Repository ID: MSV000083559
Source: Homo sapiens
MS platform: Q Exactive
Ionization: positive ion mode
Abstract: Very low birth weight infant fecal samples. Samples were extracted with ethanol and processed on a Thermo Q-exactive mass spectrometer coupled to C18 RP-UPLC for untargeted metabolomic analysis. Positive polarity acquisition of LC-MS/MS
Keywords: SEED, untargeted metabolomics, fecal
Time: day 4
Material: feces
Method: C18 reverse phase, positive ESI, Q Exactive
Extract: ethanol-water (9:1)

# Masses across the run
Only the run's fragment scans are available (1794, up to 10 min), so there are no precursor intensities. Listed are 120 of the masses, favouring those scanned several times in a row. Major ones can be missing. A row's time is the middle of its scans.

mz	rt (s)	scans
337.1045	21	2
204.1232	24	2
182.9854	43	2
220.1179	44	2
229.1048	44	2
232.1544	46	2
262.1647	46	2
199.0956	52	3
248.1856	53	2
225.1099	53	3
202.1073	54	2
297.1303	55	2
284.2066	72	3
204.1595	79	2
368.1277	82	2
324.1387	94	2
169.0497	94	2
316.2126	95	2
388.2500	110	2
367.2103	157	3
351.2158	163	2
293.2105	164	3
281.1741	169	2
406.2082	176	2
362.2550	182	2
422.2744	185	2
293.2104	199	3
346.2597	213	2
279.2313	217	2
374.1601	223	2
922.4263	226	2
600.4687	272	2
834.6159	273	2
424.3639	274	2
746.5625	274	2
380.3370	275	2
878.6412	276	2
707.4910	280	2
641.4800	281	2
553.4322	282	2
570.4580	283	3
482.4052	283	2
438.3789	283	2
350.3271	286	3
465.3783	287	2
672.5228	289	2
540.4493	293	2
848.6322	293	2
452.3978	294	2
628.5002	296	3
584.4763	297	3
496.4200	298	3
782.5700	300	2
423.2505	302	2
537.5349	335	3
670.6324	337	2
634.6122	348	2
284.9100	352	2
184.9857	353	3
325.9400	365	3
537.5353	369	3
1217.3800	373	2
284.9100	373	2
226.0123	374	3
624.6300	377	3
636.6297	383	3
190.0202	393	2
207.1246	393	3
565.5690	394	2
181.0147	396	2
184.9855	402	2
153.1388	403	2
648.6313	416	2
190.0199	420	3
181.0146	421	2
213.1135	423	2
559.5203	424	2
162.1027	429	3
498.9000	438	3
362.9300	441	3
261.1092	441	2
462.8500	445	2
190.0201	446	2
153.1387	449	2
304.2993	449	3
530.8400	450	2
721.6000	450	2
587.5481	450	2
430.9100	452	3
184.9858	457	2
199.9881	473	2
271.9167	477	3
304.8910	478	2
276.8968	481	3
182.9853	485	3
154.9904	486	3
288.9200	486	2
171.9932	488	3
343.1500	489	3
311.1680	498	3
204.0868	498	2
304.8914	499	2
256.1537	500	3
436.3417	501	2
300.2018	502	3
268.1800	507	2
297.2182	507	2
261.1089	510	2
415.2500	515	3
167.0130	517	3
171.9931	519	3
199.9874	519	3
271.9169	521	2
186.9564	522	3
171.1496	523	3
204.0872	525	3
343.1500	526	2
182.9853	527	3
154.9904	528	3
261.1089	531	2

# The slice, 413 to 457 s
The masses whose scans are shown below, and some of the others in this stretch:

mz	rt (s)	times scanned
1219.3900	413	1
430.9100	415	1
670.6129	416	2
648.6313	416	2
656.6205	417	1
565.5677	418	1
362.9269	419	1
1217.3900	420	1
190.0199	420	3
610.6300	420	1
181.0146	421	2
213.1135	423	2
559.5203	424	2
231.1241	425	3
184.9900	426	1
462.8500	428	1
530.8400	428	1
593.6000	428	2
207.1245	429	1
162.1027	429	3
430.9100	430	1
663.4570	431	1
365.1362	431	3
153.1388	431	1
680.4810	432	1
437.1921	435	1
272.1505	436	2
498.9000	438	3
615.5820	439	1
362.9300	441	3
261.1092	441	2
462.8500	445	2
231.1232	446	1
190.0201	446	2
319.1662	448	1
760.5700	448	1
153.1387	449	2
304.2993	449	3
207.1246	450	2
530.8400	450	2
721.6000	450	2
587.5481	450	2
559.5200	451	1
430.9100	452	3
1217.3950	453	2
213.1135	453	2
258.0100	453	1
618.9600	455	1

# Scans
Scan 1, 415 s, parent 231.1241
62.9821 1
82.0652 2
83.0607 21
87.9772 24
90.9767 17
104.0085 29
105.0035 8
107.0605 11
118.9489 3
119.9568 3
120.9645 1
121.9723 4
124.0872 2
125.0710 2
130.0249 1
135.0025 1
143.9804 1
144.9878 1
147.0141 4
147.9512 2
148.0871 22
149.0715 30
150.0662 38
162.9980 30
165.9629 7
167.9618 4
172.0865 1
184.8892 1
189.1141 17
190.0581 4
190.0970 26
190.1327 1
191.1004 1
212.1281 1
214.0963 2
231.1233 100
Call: The ion is C12H15N4O+. A better scan would help confirm this.
Annotated peaks:
  231.1233 C12H15N4O+ (precursor)
  214.0963 C12H12N3O+ loss of NH3
  190.0970 C10H12N3O+ loss of C2H3N
  189.1141 C10H13N4+ loss of C2H2O
  150.0662 C7H8N3O+ loss of C5H7N
  149.0715 C8H9N2O+ loss of C4H6N2
  148.0871 C8H10N3+ loss of C4H5NO
  125.0710 C6H9N2O+
  124.0872 C6H10N3+
  107.0605 C6H7N2+
  83.0607 C4H7N2+
  82.0652 C5H8N+

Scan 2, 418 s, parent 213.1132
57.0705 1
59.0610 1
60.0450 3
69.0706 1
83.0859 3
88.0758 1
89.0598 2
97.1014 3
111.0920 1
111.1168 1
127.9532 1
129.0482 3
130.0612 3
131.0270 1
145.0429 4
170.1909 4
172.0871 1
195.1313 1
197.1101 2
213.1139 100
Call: Best ion formula, uncertain: C12H13N4+. Another ion of the same compound would help confirm this.

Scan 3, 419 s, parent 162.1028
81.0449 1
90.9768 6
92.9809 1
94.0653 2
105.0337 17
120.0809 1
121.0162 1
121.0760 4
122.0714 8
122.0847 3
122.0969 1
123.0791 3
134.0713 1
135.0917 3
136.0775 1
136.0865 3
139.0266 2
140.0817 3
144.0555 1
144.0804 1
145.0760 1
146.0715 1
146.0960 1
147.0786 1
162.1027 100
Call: Ion C9H12N3+, likely [M+H]+ of C9H11N3; structure open.

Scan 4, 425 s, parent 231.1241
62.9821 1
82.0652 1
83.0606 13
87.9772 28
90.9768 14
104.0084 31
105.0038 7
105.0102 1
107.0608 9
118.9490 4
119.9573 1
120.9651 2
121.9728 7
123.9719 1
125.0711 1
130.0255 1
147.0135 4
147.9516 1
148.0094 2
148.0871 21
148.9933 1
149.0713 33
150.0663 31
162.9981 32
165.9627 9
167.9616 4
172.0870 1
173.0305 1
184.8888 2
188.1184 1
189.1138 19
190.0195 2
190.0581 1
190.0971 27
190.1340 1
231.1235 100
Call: Best ion formula, uncertain: C12H15N4O+. The call may need more than this one scan.
Annotated peaks:
  231.1235 C12H15N4O+ (precursor)
  190.0971 C10H12N3O+ loss of C2H3N
  189.1138 C10H13N4+ loss of C2H2O
  172.0870 C10H10N3+ loss of C2H5NO
  150.0663 C7H8N3O+ loss of C5H7N
  149.0713 C8H9N2O+ loss of C4H6N2
  148.0871 C8H10N3+ loss of C4H5NO
  107.0608 C6H7N2+
  83.0606 C4H7N2+

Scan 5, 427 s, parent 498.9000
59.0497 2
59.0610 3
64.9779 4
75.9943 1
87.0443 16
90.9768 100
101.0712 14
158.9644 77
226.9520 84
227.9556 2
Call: Reads as salt cluster ion.

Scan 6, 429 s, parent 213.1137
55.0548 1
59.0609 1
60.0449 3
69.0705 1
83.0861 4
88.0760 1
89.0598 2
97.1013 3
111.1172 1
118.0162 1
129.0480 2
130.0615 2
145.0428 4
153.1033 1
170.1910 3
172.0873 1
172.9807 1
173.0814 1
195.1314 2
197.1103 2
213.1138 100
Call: Best ion formula, uncertain: C12H13N4+. Another ion of the same compound would help confirm this.

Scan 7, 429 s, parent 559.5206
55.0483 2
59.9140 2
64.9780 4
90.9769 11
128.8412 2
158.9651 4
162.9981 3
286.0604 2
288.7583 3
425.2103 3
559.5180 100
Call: The ion is C34H68N2NaO2+. Another ion of the same compound would help confirm this.

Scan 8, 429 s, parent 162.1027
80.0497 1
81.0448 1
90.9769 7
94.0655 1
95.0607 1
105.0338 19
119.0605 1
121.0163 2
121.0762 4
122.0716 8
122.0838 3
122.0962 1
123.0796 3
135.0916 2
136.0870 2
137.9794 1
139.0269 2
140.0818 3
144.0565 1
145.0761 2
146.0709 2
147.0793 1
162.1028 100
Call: Ion C9H12N3+, likely [M+H]+ of C9H11N3; structure open.

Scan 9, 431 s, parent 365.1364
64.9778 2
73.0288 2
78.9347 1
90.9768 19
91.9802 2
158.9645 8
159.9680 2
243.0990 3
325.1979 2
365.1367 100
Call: Best ion formula, uncertain: C20H22NaO5+. Another ion of the same compound would help confirm this.

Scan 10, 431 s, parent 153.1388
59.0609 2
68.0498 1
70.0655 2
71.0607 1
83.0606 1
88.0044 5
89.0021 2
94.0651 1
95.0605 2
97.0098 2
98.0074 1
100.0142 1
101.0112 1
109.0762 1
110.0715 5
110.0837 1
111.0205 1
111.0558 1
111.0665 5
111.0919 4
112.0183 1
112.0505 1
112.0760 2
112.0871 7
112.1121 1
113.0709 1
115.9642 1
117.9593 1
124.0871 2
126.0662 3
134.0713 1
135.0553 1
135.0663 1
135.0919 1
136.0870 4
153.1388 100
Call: Best ion formula, uncertain: C9H17N2+. A better scan would help confirm this.

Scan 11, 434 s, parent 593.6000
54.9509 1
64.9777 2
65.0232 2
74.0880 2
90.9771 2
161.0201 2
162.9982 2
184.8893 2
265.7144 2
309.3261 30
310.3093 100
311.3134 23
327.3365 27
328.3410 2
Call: [M+H]+ of C38H76N2O2; probably CCCCCCCCCCCCCCCCCC(=O)NCCNC(=O)CCCCCCCCCCCCCCCCC or a near isomer. Class: Fatty Acyls.
Annotated peaks:
  327.3365 C20H43N2O+
  310.3093 C20H40NO+
  309.3261 C20H41N2+

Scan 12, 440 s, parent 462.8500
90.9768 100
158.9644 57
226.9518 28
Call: Likely salt cluster ion: C4H8O10Cl2Na6K+.

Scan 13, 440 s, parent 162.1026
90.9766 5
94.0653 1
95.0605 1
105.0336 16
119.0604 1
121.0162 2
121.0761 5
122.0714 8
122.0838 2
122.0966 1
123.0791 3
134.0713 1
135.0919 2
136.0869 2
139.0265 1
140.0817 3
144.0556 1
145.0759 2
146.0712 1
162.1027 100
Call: The ion is C9H12N3+.

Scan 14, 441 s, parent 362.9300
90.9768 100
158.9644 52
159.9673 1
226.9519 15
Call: Reads as salt cluster ion.

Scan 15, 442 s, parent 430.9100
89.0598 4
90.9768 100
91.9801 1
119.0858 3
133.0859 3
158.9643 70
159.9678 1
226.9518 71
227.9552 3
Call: Reads as salt cluster ion.

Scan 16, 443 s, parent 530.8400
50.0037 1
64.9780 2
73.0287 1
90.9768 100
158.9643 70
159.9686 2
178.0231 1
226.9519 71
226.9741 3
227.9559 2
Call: Likely salt cluster ion: C5H9O12Cl2Na7K+.

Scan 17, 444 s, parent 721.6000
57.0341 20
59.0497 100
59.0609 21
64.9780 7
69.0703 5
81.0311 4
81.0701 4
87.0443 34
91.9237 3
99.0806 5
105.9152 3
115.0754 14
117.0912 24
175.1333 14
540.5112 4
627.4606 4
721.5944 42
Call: By mass alone: 87.0443 C4H7O2+, 59.0609 C2H7N2+, 59.0497 C3H7O+, 57.0341 C3H5O+. Candidate ion formulas, none certain: C43H82N2O4P+ 0.13. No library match.

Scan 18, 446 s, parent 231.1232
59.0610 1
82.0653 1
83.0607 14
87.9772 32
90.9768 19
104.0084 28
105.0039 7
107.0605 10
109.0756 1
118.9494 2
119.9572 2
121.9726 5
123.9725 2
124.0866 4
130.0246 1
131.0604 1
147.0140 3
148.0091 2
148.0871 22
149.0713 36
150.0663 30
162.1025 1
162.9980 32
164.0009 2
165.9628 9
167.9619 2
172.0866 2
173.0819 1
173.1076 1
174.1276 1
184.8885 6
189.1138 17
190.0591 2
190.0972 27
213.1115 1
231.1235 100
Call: The ion is C12H15N4O+. A better scan would help confirm this.
Annotated peaks:
  231.1235 C12H15N4O+ (precursor)
  190.0972 C10H12N3O+ loss of C2H3N
  189.1138 C10H13N4+ loss of C2H2O
  172.0866 C10H10N3+ loss of C2H5NO
  150.0663 C7H8N3O+ loss of C5H7N
  149.0713 C8H9N2O+ loss of C4H6N2
  148.0871 C8H10N3+ loss of C4H5NO
  124.0866 C6H10N3+
  107.0605 C6H7N2+
  83.0607 C4H7N2+

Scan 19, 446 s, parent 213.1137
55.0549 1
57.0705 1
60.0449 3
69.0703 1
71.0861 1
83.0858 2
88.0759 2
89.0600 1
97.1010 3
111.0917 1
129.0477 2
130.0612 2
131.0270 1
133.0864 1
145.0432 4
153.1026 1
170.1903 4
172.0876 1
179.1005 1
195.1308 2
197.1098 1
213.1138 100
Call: Best ion formula, uncertain: C12H13N4+. Another ion of the same compound would help confirm this.

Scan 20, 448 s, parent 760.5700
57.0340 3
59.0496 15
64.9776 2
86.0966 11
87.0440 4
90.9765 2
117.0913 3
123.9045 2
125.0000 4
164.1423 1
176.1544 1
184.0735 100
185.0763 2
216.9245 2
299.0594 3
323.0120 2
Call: By mass alone: 86.0966 C5H12N+, 59.0496 C3H7O+. No confident formula. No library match.

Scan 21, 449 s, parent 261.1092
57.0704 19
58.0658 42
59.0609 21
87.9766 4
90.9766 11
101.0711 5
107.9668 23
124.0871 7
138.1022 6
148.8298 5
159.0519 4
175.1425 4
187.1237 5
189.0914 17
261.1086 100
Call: By mass alone: 138.1022 C7H12N3+, 101.0711 C4H9N2O+, 59.0609 C2H7N2+, 58.0658 C3H8N+, 57.0704 C4H9+. No confident formula. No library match.

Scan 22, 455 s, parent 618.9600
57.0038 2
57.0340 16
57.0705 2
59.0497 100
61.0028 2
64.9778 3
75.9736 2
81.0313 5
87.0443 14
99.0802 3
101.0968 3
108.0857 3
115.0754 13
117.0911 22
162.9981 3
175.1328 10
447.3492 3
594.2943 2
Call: By mass alone: 87.0443 C4H7O2+, 59.0497 C3H7O+, 57.0340 C3H5O+. No confident formula. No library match.

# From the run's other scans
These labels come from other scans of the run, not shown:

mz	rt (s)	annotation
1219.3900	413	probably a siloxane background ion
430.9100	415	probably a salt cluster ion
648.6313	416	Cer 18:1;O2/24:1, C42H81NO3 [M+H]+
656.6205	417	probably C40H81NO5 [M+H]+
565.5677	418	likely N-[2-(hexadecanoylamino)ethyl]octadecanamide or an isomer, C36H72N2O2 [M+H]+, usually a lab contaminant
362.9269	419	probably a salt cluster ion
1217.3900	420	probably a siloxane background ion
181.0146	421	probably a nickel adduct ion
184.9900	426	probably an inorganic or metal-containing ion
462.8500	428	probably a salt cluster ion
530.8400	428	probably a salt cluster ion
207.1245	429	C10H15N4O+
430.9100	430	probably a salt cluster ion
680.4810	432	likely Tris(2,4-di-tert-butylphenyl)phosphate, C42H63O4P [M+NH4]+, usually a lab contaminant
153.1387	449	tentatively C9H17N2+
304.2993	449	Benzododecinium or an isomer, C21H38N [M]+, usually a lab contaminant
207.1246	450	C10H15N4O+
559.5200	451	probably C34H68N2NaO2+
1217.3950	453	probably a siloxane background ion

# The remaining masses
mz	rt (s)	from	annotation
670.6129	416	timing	probably [M+Na]+ of the molecule that gives 648.6313 (Cer 18:1;O2/24:1)
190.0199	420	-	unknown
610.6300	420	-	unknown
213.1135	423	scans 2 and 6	tentatively C12H13N4+
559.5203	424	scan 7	probably C34H68N2NaO2+
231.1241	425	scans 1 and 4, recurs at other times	probably C12H15N4O+ (perhaps background, or a peak's tail)
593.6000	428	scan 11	likely CCCCCCCCCCCCCCCCCC(=O)NCCNC(=O)CCCCCCCCCCCCCCCCC or an isomer, C38H76N2O2 [M+H]+, usually a lab contaminant
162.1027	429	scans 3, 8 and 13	probably C9H11N3 [M+H]+
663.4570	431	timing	probably [M+H]+ of the molecule that gives 680.4810 (likely Tris(2,4-di-tert-butylphenyl)phosphate), usually a lab contaminant
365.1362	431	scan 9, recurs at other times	tentatively C20H22NaO5+ (perhaps background, or a peak's tail)
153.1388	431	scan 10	tentatively C9H17N2+
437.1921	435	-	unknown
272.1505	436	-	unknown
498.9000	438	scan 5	probably a salt cluster ion
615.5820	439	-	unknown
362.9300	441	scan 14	probably a salt cluster ion
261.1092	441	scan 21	unknown
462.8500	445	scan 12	probably a salt cluster ion
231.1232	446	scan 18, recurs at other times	probably C12H15N4O+ (perhaps background, or a peak's tail)
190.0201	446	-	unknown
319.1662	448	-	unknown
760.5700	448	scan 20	unknown
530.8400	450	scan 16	probably a salt cluster ion
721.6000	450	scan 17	unknown
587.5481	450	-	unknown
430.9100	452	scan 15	probably a salt cluster ion
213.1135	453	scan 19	tentatively C12H13N4+
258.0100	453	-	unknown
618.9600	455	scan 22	unknown

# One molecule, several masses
- At 416 s, 2 masses probably come from one molecule, Cer 18:1;O2/24:1 (C42H81NO3): 648.6313 [M+H]+ and 670.6129 [M+Na]+.
- At 432 s, 2 masses probably come from one molecule, likely Tris(2,4-di-tert-butylphenyl)phosphate (C42H63O4P), usually a lab contaminant: 680.4810 [M+NH4]+ and 663.4570 [M+H]+.